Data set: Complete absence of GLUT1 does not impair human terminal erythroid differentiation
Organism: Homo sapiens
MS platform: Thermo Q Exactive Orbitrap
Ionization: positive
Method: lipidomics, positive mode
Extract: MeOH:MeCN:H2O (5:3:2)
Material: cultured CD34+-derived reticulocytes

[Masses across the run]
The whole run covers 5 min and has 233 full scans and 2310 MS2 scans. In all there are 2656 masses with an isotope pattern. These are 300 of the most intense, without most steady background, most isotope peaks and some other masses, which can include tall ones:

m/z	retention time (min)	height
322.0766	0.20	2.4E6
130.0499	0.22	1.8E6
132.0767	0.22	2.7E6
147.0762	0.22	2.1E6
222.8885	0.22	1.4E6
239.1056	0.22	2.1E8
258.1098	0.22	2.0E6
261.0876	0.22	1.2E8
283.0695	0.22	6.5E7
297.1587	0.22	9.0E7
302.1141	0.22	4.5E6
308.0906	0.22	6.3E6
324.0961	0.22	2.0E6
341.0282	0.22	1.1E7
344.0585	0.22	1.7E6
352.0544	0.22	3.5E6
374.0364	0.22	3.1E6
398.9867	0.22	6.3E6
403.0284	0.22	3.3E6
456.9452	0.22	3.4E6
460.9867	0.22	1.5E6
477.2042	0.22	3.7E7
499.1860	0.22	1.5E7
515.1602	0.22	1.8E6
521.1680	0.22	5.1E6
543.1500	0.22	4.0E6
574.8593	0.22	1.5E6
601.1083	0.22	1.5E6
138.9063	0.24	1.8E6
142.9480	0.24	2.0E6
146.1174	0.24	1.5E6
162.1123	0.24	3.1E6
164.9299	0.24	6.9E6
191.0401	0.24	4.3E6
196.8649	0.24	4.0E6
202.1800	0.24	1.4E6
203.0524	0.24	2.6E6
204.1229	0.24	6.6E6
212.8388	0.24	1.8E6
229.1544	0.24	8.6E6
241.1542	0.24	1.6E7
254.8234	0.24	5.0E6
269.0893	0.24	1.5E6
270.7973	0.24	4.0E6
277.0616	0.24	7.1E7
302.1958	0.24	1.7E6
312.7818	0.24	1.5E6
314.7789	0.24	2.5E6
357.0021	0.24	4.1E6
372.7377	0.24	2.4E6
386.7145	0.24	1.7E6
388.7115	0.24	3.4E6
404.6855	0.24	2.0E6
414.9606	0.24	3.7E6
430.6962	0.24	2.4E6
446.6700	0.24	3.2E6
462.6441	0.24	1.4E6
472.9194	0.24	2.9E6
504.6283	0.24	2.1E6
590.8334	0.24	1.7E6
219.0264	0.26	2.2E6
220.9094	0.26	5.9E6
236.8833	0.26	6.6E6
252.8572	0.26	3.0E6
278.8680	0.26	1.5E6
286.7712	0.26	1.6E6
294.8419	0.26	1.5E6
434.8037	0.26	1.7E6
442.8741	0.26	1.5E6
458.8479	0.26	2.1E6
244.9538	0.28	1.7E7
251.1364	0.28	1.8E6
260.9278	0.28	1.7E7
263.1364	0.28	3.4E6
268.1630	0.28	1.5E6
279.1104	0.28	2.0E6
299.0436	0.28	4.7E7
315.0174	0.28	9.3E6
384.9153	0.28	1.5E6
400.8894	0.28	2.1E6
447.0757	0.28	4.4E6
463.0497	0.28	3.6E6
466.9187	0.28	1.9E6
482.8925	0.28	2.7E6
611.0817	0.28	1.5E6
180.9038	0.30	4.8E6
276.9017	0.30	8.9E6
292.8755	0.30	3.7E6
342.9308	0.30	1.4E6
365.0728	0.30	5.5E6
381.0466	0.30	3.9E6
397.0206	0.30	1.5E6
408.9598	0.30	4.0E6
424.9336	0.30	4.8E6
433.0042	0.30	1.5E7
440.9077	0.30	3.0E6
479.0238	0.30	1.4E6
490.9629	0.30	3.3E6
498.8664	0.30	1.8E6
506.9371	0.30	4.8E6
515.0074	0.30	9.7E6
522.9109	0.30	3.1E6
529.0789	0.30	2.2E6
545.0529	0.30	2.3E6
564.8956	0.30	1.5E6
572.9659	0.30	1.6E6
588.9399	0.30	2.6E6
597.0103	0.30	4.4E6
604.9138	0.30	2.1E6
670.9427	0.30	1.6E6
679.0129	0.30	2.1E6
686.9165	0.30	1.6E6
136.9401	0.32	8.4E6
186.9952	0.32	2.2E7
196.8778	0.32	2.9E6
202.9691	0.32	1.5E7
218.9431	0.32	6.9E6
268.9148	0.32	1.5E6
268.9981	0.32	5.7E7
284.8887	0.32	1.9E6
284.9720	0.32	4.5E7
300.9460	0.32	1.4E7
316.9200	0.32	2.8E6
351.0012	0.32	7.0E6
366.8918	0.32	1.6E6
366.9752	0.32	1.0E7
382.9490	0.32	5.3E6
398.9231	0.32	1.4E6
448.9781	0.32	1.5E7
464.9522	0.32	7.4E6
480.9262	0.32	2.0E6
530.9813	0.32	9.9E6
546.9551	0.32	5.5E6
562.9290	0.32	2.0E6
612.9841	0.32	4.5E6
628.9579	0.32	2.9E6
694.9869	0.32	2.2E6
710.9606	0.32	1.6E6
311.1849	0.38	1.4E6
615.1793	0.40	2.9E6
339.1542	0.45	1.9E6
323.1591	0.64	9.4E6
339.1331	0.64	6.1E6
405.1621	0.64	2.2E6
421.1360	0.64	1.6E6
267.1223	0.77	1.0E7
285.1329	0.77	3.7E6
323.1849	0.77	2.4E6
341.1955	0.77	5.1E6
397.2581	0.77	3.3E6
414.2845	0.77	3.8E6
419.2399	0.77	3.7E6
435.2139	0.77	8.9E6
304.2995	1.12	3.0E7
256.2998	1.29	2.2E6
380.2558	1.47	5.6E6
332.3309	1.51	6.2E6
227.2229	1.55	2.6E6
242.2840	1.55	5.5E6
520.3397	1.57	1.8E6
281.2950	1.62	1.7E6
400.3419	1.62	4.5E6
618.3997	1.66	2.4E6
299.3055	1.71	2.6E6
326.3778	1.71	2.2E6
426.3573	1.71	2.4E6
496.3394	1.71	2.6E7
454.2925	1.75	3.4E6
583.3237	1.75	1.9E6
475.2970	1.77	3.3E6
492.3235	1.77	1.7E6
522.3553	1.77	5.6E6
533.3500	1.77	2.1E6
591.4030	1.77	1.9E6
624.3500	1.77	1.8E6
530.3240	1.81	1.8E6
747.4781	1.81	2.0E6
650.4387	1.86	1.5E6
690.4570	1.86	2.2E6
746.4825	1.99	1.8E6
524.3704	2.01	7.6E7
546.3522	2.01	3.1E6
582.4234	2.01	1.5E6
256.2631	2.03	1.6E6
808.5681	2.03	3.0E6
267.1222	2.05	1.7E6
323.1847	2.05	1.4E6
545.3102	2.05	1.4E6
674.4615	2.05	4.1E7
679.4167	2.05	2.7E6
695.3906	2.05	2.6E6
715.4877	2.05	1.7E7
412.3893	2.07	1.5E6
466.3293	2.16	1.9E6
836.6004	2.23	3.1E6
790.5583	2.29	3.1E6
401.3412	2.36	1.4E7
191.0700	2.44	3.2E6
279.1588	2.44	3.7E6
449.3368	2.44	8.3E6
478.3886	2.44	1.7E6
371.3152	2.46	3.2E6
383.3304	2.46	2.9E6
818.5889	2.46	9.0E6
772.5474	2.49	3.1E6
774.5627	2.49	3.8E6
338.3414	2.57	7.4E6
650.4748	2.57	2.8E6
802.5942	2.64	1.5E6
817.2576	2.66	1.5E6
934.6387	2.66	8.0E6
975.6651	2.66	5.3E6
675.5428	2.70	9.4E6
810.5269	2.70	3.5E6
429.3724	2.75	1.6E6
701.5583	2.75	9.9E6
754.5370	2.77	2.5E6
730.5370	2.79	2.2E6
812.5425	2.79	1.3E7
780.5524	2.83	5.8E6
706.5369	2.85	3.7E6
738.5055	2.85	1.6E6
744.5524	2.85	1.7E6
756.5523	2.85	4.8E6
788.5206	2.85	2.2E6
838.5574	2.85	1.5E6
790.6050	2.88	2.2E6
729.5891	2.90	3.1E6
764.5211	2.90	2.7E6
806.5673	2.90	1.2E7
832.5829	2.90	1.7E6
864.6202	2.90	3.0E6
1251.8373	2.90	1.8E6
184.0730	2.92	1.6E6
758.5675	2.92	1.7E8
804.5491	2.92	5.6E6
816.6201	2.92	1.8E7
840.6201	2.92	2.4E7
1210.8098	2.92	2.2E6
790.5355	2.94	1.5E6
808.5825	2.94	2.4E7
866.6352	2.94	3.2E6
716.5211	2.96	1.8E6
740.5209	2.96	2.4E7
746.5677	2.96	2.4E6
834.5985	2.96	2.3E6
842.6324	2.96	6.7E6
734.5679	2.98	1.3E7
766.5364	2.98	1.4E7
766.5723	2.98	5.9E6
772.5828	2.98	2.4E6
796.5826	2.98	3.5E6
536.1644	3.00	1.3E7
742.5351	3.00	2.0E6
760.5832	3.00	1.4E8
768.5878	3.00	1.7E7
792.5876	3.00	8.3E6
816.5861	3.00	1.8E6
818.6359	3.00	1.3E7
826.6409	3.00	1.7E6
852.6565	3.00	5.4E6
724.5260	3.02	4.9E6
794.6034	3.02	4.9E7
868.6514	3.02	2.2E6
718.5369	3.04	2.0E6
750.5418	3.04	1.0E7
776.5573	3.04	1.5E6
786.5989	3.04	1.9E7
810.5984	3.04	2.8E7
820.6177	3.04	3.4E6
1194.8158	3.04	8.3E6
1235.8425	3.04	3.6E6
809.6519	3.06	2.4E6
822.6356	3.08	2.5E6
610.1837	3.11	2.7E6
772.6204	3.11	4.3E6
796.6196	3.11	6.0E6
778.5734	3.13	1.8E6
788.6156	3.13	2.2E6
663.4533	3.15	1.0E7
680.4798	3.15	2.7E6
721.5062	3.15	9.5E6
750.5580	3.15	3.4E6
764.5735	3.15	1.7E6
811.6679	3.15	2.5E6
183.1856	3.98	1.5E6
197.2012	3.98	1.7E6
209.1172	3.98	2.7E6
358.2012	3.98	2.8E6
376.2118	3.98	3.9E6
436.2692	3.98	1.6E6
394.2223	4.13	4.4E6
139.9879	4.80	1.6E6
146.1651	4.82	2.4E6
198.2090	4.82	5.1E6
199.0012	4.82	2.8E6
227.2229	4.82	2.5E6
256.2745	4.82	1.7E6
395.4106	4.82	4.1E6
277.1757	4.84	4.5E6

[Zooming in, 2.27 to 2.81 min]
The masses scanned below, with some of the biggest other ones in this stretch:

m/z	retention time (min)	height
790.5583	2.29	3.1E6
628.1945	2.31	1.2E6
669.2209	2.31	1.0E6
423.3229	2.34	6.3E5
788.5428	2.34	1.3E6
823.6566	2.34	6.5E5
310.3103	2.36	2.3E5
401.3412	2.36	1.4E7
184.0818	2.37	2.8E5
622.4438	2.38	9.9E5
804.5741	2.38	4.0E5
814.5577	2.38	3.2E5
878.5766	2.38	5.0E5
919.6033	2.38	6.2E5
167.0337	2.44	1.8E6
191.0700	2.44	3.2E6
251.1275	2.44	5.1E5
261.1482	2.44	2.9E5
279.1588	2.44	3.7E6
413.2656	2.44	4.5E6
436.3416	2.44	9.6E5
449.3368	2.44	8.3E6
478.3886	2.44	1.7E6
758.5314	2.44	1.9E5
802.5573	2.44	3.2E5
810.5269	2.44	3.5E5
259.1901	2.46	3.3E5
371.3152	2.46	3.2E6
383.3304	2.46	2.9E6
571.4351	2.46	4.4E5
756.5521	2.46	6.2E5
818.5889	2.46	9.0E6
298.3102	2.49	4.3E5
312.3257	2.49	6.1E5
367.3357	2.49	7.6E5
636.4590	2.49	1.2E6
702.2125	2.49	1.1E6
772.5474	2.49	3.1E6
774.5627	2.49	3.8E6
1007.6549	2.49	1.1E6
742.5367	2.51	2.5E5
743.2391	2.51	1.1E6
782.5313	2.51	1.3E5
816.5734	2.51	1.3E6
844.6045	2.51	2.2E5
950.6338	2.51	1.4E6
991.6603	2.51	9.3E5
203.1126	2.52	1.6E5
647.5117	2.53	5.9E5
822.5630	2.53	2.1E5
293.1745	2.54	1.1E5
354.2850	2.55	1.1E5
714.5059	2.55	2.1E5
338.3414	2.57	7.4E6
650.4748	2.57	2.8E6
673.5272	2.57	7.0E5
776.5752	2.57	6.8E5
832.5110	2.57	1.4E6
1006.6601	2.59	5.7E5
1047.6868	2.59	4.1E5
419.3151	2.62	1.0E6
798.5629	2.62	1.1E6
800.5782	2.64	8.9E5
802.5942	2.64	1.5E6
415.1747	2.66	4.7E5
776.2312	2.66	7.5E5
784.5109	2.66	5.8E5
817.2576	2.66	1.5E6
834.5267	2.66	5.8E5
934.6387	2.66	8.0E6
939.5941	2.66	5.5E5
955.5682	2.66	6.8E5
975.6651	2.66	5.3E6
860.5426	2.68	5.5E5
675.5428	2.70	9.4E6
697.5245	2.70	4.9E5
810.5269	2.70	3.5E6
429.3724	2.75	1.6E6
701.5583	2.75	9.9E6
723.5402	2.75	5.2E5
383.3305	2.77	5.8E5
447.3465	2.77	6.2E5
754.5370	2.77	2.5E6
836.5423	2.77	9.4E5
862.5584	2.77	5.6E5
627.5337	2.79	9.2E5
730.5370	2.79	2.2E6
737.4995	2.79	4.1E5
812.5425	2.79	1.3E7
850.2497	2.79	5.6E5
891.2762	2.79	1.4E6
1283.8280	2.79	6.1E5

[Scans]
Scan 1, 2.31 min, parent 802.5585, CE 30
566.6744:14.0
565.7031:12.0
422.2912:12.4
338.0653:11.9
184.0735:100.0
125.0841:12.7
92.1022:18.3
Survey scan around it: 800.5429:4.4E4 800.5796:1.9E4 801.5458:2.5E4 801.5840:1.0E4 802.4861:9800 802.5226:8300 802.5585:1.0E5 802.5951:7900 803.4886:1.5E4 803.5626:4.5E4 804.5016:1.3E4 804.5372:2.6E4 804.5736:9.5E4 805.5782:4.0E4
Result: Best ion formula, uncertain: C43H81NO10P+. Estimated probability 0.68.
Assigned peaks: 422.2912: C24H40NO5+; 338.0653: C11H17NO9P+; 184.0735: C5H15NO4P+

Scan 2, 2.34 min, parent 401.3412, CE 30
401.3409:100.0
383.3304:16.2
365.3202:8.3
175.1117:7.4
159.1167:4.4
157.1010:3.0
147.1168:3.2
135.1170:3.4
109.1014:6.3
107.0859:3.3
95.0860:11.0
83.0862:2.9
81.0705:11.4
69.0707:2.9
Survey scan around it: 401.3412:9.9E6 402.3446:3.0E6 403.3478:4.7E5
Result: The ion is C27H45O2+. Estimated probability 1.00. Class: Steroids and steroid derivatives.
Assigned peaks: 401.3409: precursor; 175.1117: C12H15O+; 159.1167: C12H15+; 157.1010: C12H13+; 147.1168: C11H15+; 135.1170: C10H15+; 109.1014: C8H13+; 107.0859: C8H11+; 95.0860: C7H11+; 83.0862: C6H11+; 81.0705: C6H9+; 69.0707: C5H9+

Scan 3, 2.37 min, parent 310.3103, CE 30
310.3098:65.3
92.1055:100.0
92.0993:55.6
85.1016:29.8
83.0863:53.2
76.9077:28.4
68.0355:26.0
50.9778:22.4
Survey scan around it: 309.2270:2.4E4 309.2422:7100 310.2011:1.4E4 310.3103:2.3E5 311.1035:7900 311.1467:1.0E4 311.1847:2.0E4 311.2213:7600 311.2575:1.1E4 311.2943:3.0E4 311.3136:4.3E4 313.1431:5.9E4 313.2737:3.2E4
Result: Best ion formula, uncertain: C20H40NO+. Much of the strong signal is not assigned to this ion.

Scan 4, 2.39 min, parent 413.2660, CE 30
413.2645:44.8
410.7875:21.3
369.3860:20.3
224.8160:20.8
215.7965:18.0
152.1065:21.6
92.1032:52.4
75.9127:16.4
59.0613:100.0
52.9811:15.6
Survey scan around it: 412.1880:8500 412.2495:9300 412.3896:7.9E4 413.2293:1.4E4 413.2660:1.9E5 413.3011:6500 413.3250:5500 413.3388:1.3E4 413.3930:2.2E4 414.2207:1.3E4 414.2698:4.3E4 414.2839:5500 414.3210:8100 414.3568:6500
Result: The ion is C24H38NaO4+. This scan alone may not settle the call. Much of the strong signal is not assigned to this ion.

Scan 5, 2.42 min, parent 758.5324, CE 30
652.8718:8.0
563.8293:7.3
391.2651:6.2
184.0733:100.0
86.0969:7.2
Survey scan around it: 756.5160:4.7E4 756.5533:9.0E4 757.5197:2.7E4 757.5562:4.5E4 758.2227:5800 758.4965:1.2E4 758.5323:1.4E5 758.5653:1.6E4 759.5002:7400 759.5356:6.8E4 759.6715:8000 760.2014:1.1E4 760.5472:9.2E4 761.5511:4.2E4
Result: Best ion formula, uncertain: C41H77NO9P+.
Assigned peaks: 391.2651: C27H35O2+; 184.0733: C5H15NO4P+; 86.0969: C5H12N+

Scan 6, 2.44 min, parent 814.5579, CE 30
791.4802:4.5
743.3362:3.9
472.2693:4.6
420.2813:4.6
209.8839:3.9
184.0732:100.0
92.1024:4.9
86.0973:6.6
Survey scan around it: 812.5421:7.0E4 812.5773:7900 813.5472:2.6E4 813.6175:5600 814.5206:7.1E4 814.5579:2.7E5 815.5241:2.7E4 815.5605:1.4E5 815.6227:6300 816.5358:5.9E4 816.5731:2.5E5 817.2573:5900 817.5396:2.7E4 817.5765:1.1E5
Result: Best ion formula, uncertain: C44H81NO10P+. Estimated probability 0.82. Class: Glycerophospholipids.
Possible structures (probability): p-isopgf2-pc, CCCCCCCCCCCCCCCC(=O)OCC(COP(=O)([O-])OCC[N+](C)(C)C)OC(=O)CCCC=CCC1C(O)CC(O)C1C=CC(O)CCCCC as [M+H-H2O]+ (20%); CCCCCCCCCCCCCCC=COCC(COP(=O)([O-])OCC[N+](C)(C)C)OC(=O)CCCC=CCC1C(O)CC(=O)C1C=CC(O)CCCCC as [M+H]+ (4%); CCC=CCC(O)C=CC1C2CC(OO2)C1CC=CCCCC(=O)OC(COCCCCCCCCCCCCCCCC)COP(=O)([O-])OCC[N+](C)(C)C as [M+H]+ (4%); none of these (72%)
Assigned peaks: 472.2693: C20H43NO9P+; 184.0732: C5H15NO4P+; 86.0973: C5H12N+

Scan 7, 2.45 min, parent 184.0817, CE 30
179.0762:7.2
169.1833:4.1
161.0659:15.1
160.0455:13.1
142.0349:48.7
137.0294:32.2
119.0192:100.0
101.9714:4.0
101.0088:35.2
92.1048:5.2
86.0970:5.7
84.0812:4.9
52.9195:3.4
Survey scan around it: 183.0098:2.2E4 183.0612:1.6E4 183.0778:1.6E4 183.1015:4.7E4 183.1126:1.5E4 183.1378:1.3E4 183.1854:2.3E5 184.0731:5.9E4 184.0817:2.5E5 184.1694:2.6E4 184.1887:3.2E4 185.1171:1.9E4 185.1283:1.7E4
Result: Probably not a sample metabolite as such: magnesium adduct ion, MgC7H14NO3+. Estimated probability 0.67.

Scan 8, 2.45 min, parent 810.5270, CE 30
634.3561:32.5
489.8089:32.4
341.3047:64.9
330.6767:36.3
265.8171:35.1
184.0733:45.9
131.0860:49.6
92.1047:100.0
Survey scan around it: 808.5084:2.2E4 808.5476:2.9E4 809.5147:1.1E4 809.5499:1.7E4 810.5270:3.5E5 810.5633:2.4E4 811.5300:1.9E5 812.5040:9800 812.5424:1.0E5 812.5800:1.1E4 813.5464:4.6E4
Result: Best ion formula, uncertain: C44H77NO10P+. Much of the strong signal is not assigned to this ion.

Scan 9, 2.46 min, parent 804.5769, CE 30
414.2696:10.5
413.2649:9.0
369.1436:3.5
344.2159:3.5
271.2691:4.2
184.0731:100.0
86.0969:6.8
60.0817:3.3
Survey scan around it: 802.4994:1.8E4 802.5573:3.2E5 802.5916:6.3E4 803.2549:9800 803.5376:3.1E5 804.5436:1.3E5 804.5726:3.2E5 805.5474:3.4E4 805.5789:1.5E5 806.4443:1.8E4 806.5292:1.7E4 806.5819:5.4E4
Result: Best ion formula, uncertain: C43H83NO10P+. Estimated probability 0.63.
Assigned peaks: 184.0731: C5H15NO4P+; 86.0969: C5H12N+

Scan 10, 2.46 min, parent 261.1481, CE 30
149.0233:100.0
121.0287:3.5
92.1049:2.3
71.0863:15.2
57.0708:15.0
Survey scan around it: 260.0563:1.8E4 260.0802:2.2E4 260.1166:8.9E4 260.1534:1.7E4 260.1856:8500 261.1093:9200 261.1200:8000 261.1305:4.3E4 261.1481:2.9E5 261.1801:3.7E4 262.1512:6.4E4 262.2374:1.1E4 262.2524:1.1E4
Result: Tentatively MEHP, CCCCC(CC)COC(=O)c1ccccc1C(=O)O (C16H22O4, [M+H-H2O]+). Estimated probability 0.65. Class: Benzene and substituted derivatives.
Possible structures for C16H22O4 [M+H-H2O]+ (probability): MEHP, CCCCC(CC)COC(=O)c1ccccc1C(=O)O (65%); Octyl hydrogen phthalate, CCCCCCCCOC(=O)c1ccccc1C(=O)O (9%); none of these (26%)
Assigned peaks: 149.0233: C8H5O3+; 71.0863: C5H11+; 57.0708: C4H9+

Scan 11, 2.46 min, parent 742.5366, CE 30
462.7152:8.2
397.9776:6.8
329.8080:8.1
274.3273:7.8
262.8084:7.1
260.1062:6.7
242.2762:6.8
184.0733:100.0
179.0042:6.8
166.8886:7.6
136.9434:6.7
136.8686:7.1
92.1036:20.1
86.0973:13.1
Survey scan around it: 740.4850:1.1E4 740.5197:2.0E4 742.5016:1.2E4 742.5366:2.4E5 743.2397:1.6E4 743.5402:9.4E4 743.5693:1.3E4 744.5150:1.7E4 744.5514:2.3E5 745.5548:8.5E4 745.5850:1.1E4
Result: Best ion formula, uncertain: C41H77NO8P+. Estimated probability 0.51.
Assigned peaks: 260.1062: C11H19NO4P+; 184.0733: C5H15NO4P+; 86.0973: C5H12N+

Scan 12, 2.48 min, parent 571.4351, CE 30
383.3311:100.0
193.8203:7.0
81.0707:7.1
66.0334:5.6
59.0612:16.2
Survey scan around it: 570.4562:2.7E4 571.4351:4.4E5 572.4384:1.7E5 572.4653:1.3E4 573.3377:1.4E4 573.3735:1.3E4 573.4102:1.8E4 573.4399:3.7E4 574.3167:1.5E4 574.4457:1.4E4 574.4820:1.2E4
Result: Best ion formula, uncertain: C36H59O5+. Estimated probability 0.60.
Possible structures for C36H58O5 [M+H]+ (probability): CC(C)CCCC(C)C1CCC2C3C(=O)C=C4CC(OC(=O)CCCCCCCC(=O)O)CCC4(C)C3CCC12C (46%); none of these (54%)
Assigned peaks: 383.3311: C27H43O+; 81.0707: C6H9+

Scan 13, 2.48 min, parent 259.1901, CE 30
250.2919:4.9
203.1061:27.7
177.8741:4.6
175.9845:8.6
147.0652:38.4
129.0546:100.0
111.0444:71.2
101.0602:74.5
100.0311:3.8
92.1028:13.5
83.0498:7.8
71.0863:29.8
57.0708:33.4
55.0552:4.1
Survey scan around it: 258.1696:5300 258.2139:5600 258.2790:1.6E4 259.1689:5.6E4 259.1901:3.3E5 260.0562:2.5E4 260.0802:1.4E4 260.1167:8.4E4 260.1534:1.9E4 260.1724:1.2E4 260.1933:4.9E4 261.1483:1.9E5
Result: [M+H]+ of C14H26O4; probably Mono(2-ethylhexyl) adipate, CCCCC(CC)COC(=O)CCCCC(=O)O or a near isomer. Estimated probability 0.82. Class: Fatty Acyls.
Possible structures for C14H26O4 [M+H]+ (probability): Mono(2-ethylhexyl) adipate, CCCCC(CC)COC(=O)CCCCC(=O)O (40%); Diisobutyl adipate, CC(C)COC(=O)CCCCC(=O)OCC(C)C (4%); none of these (56%)
Assigned peaks: 147.0652: C6H11O4+; 129.0546: C6H9O3+; 111.0444: C6H7O2+; 101.0602: C5H9O2+; 83.0498: C5H7O+; 71.0863: C5H11+; 57.0708: C4H9+; 55.0552: C4H7+

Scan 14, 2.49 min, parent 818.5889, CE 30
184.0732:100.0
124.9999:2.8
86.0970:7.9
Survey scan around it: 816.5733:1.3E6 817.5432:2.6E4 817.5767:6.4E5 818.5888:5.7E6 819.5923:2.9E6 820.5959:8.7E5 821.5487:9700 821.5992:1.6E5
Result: Tentatively the lipid PC 36:2;O2 (C44H84NO10P, [M+H]+). Estimated probability 0.67.
Assigned peaks: 184.0732: C5H15NO4P+; 86.0970: C5H12N+

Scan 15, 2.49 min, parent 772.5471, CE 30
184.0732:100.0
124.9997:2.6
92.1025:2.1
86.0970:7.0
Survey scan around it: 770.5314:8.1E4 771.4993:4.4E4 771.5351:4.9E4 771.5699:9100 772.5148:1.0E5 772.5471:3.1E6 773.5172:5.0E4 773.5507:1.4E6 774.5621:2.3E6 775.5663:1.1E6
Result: Probably PC 34:3;O, C42H78NO9P, as [M+H]+. Estimated probability 0.87.
Assigned peaks: 184.0732: C5H15NO4P+; 86.0970: C5H12N+

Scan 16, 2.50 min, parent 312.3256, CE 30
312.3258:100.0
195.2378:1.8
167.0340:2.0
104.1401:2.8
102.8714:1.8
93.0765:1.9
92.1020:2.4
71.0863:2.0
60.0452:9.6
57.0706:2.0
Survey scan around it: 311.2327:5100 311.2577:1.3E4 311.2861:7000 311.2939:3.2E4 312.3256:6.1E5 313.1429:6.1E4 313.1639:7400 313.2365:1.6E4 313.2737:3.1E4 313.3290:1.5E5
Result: [M+H]+ of C20H41NO; a weak lead is N-octadecylacetamide, CCCCCCCCCCCCCCCCCCNC(C)=O or something close to it. This scan alone may not settle the call. Estimated probability 0.63.
Assigned peaks: 312.3258: precursor; 71.0863: C5H11+; 60.0452: C2H6NO+; 57.0706: C4H9+

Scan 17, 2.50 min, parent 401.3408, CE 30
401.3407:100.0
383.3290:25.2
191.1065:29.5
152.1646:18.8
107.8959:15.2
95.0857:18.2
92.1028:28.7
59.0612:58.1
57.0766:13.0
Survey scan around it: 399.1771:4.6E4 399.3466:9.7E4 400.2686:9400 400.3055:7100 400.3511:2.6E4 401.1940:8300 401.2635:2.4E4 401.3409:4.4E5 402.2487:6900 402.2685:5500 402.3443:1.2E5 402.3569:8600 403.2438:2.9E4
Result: The ion is C27H45O2+. This scan alone may not settle the call.

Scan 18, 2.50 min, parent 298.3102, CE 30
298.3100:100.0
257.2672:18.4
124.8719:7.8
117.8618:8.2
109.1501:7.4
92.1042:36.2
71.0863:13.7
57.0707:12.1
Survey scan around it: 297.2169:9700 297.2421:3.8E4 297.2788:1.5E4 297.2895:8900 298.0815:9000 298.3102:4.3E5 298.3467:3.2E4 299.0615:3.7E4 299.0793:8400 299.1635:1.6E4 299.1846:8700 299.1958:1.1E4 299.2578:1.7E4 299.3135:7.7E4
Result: The ion is C19H40NO+. This scan alone may not settle the call.

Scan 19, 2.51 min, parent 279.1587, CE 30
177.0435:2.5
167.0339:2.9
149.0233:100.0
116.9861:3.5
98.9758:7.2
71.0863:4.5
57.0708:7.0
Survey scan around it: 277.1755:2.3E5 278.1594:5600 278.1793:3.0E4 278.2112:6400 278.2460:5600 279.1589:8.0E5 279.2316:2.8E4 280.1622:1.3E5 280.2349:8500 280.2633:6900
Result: Tentatively MEHP, CCCCC(CC)COC(=O)c1ccccc1C(=O)O (C16H22O4, [M+H]+). Estimated probability 0.55. Class: Benzene and substituted derivatives.
Possible structures for C16H22O4 [M+H]+ (probability): MEHP, CCCCC(CC)COC(=O)c1ccccc1C(=O)O (55%); Dibutyl phthalate, CCCCOC(=O)c1ccccc1C(=O)OCCCC (8%); Octyl hydrogen phthalate, CCCCCCCCOC(=O)c1ccccc1C(=O)O (6%); Diisobutyl phthalate, CC(C)COC(=O)c1ccccc1C(=O)OCC(C)C (4%); none of these (27%)
Assigned peaks: 149.0233: C8H5O3+; 71.0863: C5H11+; 57.0708: C4H9+

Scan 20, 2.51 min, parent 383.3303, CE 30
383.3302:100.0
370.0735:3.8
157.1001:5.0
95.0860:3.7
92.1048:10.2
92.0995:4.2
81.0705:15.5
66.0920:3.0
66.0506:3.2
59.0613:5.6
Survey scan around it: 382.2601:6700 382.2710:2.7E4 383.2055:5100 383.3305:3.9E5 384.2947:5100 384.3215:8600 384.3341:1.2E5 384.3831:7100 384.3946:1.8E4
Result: The ion is C27H43O+. This scan alone may not settle the call.

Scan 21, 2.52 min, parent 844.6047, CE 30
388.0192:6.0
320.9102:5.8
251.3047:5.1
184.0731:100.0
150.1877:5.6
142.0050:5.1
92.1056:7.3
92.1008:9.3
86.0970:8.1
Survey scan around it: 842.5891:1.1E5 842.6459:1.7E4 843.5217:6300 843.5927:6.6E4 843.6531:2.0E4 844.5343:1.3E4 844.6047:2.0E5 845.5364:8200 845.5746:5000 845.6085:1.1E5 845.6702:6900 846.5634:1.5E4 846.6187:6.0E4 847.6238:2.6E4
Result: Tentatively the lipid PC 38:3;O2 (C46H86NO10P, [M+H]+). This scan alone may not settle the call. Estimated probability 0.69.
Assigned peaks: 184.0731: C5H15NO4P+; 86.0970: C5H12N+

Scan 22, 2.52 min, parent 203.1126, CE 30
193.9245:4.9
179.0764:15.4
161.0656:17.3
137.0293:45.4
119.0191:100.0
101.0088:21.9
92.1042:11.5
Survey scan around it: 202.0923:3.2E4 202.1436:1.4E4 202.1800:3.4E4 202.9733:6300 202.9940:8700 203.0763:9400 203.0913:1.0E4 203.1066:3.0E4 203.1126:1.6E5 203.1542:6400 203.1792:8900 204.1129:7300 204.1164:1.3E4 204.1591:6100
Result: Probably not a sample metabolite as such: magnesium adduct ion, MgC8H19O4+. Estimated probability 0.80.

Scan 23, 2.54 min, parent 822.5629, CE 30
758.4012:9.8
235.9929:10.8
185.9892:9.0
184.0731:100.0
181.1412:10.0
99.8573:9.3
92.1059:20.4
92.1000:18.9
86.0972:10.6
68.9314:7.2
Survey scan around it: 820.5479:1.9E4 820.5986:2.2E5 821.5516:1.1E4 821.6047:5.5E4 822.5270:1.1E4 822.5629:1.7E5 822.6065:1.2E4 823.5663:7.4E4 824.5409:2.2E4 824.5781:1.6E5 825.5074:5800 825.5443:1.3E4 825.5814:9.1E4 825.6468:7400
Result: Best ion formula, uncertain: C44H82NNaO9P+. Estimated probability 0.87. Class: Glycerophospholipids. Another ion of the same compound would help confirm this.
Assigned peaks: 235.9929: C4H8NNaO7P+; 86.0972: C5H12N+

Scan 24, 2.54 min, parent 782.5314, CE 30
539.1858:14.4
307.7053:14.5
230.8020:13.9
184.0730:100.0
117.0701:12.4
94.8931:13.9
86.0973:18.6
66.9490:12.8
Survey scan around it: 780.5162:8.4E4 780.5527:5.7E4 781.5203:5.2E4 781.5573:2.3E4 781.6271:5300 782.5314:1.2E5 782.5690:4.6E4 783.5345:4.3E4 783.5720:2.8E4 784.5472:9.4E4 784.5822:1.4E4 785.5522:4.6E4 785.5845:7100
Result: Best ion formula, uncertain: C43H77NO9P+. Estimated probability 0.63.
Assigned peaks: 184.0730: C5H15NO4P+; 117.0701: C9H9+; 86.0973: C5H12N+

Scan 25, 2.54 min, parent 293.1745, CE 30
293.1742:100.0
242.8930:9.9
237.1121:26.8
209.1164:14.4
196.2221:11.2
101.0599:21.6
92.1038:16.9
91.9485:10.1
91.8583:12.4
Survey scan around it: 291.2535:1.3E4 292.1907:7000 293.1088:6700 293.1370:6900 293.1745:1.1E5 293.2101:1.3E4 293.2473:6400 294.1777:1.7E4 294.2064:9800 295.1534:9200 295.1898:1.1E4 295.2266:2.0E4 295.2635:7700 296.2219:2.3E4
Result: Best ion formula, uncertain: C17H25O4+.

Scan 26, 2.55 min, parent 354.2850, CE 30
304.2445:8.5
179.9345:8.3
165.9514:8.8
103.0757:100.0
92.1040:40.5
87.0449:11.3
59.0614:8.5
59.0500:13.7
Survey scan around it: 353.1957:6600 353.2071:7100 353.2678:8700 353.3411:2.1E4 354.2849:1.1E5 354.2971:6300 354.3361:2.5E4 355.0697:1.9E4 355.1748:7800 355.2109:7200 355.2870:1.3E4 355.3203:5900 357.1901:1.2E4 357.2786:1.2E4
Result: C17H40NO6+; most likely C17H36O6 as [M+NH4]+. No structure assigned. Estimated probability 0.88. Class: Organooxygen compounds. This scan alone may not settle the call.
Possible structures for C17H36O6 [M+NH4]+ (probability): CCCCOCCOCCOCOCCOCCOCCCC (38%); none of these (62%)
Assigned peaks: 103.0757: C5H11O2+; 87.0449: C4H7O2+; 59.0500: C3H7O+

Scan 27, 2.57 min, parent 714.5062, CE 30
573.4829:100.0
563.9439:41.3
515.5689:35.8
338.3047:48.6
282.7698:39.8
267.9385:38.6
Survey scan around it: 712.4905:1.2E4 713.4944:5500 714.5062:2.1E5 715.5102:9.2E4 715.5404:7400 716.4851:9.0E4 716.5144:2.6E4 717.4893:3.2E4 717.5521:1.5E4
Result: Best ion formula, uncertain: C39H73NO8P+. Much of the strong signal is not assigned to this ion.

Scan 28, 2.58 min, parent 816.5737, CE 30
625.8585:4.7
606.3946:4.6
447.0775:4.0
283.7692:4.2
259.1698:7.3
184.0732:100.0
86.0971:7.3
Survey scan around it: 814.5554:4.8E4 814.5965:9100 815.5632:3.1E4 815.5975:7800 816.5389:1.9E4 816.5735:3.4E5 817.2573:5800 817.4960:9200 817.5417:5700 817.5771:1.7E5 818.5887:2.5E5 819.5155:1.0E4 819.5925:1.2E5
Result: Tentatively the lipid PC 36:3;O2 (C44H82NO10P, [M+H]+). Estimated probability 0.60.
Assigned peaks: 259.1698: C17H23O2+; 184.0732: C5H15NO4P+; 86.0971: C5H12N+

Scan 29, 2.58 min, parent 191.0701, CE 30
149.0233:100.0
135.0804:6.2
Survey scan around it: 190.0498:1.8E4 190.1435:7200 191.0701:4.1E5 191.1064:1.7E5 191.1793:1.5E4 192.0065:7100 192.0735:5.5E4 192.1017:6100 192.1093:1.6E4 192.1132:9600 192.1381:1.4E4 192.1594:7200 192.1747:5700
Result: The ion is C11H11O3+. Estimated probability 0.96.
Assigned peaks: 149.0233: C8H5O3+; 135.0804: C9H11O+

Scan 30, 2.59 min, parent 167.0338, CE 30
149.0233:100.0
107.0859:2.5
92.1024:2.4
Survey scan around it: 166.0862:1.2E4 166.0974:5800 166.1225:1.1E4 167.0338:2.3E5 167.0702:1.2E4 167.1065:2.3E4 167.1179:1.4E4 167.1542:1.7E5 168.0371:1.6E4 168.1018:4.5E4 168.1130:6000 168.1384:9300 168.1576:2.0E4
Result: C8H7O4+; most likely C8H6O4 as [M+H]+. No structure assigned. Estimated probability 0.71. The spectrum may be mixed.
Possible structures for C8H6O4 [M+H]+ (probability): 2-methyl-5-oxo-3-(2-oxoethenyl)penta-2,4-dienoic acid, CC(C(=O)O)=C(C=C=O)C=C=O (8%); Terephthalic acid, O=C(O)c1ccc(C(=O)O)cc1 (8%); none of these (84%)
Assigned peaks: 149.0233: C8H5O3+

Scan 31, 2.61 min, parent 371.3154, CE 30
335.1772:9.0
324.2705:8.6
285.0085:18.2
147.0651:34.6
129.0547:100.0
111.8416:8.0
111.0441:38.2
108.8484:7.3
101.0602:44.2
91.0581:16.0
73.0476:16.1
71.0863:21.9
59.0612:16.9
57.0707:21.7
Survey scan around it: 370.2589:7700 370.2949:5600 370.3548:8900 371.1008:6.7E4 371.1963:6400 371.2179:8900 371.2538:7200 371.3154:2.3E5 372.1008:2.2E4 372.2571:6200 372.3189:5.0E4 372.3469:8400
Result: [M+H]+ of C22H42O4, probably Di(2-ethylhexyl) adipate, CCCCC(CC)COC(=O)CCCCC(=O)OCC(CC)CCCC. Estimated probability 0.85. Class: Fatty Acyls.
Possible structures for C22H42O4 [M+H]+ (probability): Di(2-ethylhexyl) adipate, CCCCC(CC)COC(=O)CCCCC(=O)OCC(CC)CCCC (85%); none of these (15%)
Assigned peaks: 147.0651: C6H11O4+; 129.0547: C6H9O3+; 111.0441: C6H7O2+; 101.0602: C5H9O2+; 71.0863: C5H11+; 57.0707: C4H9+

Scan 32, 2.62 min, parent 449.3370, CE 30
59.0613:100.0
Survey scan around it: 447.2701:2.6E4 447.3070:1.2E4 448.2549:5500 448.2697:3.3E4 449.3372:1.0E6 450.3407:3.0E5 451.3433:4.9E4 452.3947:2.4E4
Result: Best ion formula, uncertain: C26H45N2O4+. This scan alone may not settle the call. Estimated probability 0.82.
Assigned peaks: 59.0613: C2H7N2+

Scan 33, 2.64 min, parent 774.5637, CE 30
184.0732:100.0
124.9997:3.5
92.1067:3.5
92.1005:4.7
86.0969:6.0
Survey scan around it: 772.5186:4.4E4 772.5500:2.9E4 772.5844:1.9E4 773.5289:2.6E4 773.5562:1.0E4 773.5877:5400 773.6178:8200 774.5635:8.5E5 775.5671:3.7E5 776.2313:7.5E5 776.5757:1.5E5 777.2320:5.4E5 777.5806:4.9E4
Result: Probably PC 34:2;O, C42H80NO9P, as [M+H]+. Estimated probability 0.85.
Assigned peaks: 184.0732: C5H15NO4P+; 86.0969: C5H12N+

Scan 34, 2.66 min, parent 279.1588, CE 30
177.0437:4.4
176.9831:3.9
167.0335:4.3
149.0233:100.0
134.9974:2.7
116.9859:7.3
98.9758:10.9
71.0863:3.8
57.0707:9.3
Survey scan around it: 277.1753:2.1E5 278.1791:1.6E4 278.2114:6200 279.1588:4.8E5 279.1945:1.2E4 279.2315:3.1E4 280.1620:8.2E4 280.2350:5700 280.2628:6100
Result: Tentatively MEHP, CCCCC(CC)COC(=O)c1ccccc1C(=O)O (C16H22O4, [M+H]+). Estimated probability 0.55. Class: Benzene and substituted derivatives.
Possible structures for C16H22O4 [M+H]+ (probability): MEHP, CCCCC(CC)COC(=O)c1ccccc1C(=O)O (55%); Dibutyl phthalate, CCCCOC(=O)c1ccccc1C(=O)OCCCC (8%); Octyl hydrogen phthalate, CCCCCCCCOC(=O)c1ccccc1C(=O)O (6%); Diisobutyl phthalate, CC(C)COC(=O)c1ccccc1C(=O)OCC(C)C (4%); none of these (27%)
Assigned peaks: 167.0335: C8H7O4+; 149.0233: C8H5O3+; 57.0707: C4H9+

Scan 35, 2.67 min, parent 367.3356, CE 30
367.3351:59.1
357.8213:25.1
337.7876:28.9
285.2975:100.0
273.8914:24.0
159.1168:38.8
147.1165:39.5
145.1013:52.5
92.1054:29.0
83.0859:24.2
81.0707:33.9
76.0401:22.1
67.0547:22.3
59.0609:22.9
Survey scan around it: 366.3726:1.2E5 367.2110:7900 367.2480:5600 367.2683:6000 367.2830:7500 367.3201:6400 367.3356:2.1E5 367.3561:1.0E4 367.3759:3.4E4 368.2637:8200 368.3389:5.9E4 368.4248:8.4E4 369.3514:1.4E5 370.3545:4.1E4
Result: The ion is C27H43+. This scan alone may not settle the call.

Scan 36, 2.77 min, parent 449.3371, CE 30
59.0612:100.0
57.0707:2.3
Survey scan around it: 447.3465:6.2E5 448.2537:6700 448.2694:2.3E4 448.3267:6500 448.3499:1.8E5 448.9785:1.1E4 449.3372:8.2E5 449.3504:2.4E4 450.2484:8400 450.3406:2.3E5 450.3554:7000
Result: Best ion formula, uncertain: C26H45N2O4+. Estimated probability 0.83.
Assigned peaks: 59.0612: C2H7N2+

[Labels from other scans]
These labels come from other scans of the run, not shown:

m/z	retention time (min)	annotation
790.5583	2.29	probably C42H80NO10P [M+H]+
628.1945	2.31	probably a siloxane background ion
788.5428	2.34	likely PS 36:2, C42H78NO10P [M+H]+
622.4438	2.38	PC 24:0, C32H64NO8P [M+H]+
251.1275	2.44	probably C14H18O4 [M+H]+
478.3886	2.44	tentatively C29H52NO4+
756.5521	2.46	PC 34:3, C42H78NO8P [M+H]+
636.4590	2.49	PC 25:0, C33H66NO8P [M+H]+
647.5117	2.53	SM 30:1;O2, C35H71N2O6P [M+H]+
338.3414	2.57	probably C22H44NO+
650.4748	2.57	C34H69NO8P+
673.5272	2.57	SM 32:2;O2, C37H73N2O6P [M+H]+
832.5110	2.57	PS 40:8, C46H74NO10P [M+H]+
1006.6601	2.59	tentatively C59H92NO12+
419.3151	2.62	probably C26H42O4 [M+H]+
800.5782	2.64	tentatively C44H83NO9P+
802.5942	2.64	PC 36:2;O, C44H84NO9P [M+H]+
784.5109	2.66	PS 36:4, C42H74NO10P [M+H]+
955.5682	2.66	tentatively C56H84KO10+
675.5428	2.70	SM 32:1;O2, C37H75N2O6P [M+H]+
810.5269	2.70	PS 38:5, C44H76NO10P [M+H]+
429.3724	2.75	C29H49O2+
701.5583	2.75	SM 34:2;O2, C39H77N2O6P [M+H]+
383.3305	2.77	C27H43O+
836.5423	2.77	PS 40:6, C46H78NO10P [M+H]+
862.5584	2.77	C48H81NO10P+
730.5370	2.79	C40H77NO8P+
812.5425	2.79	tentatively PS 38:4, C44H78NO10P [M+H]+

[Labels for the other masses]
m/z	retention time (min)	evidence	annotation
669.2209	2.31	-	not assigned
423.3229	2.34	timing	probably [M+Na]+ of the molecule that gives 401.3412 (C27H44O2)
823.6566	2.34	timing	probably [2M+Na]+ of the molecule that gives 401.3412 (C27H44O2)
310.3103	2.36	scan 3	tentatively C20H40NO+ (the spectrum may be mixed)
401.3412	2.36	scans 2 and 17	C27H45O2+, which with 423.3229 and 823.6566 fits [M+H]+ of C27H44O2
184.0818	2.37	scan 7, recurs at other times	probably a magnesium adduct ion (perhaps background, or a peak's tail)
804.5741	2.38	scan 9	tentatively C43H83NO10P+
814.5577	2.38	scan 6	tentatively C44H81NO10P+
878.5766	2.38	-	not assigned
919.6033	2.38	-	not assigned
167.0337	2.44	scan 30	probably C8H6O4 [M+H]+ (the spectrum may be mixed)
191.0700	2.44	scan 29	C11H11O3+
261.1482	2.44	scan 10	tentatively MEHP, C16H22O4 [M+H-H2O]+, usually a lab contaminant
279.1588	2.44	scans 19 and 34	tentatively MEHP, C16H22O4 [M+H]+, usually a lab contaminant
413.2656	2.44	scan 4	probably C24H38NaO4+ (the spectrum may be mixed)
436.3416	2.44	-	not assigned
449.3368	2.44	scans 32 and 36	tentatively C26H45N2O4+
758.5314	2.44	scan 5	tentatively C41H77NO9P+
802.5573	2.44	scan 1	tentatively C43H81NO10P+
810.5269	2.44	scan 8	tentatively C44H77NO10P+ (the spectrum may be mixed)
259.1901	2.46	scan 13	likely Mono(2-ethylhexyl) adipate or an isomer, C14H26O4 [M+H]+, usually a lab contaminant
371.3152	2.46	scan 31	likely Di(2-ethylhexyl) adipate, C22H42O4 [M+H]+, usually a lab contaminant
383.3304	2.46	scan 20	probably C27H43O+
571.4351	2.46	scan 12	tentatively C36H59O5+
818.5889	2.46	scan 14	tentatively PC 36:2;O2, C44H84NO10P [M+H]+
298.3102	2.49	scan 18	probably C19H40NO+
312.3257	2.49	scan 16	tentatively N-octadecylacetamide or an isomer, C20H41NO [M+H]+
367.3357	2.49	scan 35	probably C27H43+
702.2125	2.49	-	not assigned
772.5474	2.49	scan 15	likely PC 34:3;O, C42H78NO9P [M+H]+
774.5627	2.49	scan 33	likely PC 34:2;O, C42H80NO9P [M+H]+
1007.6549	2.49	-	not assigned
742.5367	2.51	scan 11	tentatively C41H77NO8P+
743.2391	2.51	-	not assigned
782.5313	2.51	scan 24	tentatively C43H77NO9P+
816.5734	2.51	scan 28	tentatively PC 36:3;O2, C44H82NO10P [M+H]+
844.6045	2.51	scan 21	tentatively PC 38:3;O2, C46H86NO10P [M+H]+
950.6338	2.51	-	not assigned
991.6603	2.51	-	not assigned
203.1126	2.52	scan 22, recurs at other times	probably a magnesium adduct ion (perhaps background, or a peak's tail)
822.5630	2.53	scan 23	tentatively C44H82NNaO9P+
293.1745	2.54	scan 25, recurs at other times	tentatively C17H25O4+ (perhaps background, or a peak's tail)
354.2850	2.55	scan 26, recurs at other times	probably C17H36O6 [M+NH4]+ (perhaps background, or a peak's tail)
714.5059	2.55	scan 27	tentatively C39H73NO8P+ (the spectrum may be mixed)
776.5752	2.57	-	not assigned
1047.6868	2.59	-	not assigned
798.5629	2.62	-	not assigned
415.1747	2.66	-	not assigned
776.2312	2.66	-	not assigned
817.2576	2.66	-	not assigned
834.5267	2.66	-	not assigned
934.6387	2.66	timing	probably [M+NH4]+ of the molecule that gives 955.5682 (tentatively C56H84O10)
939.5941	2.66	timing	probably [M+Na]+ of the molecule that gives 955.5682 (tentatively C56H84O10)
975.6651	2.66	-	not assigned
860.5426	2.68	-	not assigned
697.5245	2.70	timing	probably [M+Na]+ of the molecule that gives 675.5428 (SM 32:1;O2)
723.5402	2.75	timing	probably [M+Na]+ of the molecule that gives 701.5583 (SM 34:2;O2)
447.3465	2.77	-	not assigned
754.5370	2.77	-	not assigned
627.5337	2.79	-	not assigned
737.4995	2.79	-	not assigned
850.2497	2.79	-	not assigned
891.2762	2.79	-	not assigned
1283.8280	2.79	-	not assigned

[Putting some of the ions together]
- At 2.36 min, 3 masses probably come from one molecule, C27H44O2: 401.3412 [M+H]+, 423.3229 [M+Na]+ and 823.6566 [2M+Na]+.
- At 2.66 min, 3 masses probably come from one molecule, C56H84O10: 955.5682 [M+K]+, 939.5941 [M+Na]+ and 934.6387 [M+NH4]+.
- At 2.70 min, 2 masses probably come from one molecule, SM 32:1;O2 (C37H75N2O6P): 675.5428 [M+H]+ and 697.5245 [M+Na]+.
- At 2.75 min, 2 masses probably come from one molecule, SM 34:2;O2 (C39H77N2O6P): 701.5583 [M+H]+ and 723.5402 [M+Na]+.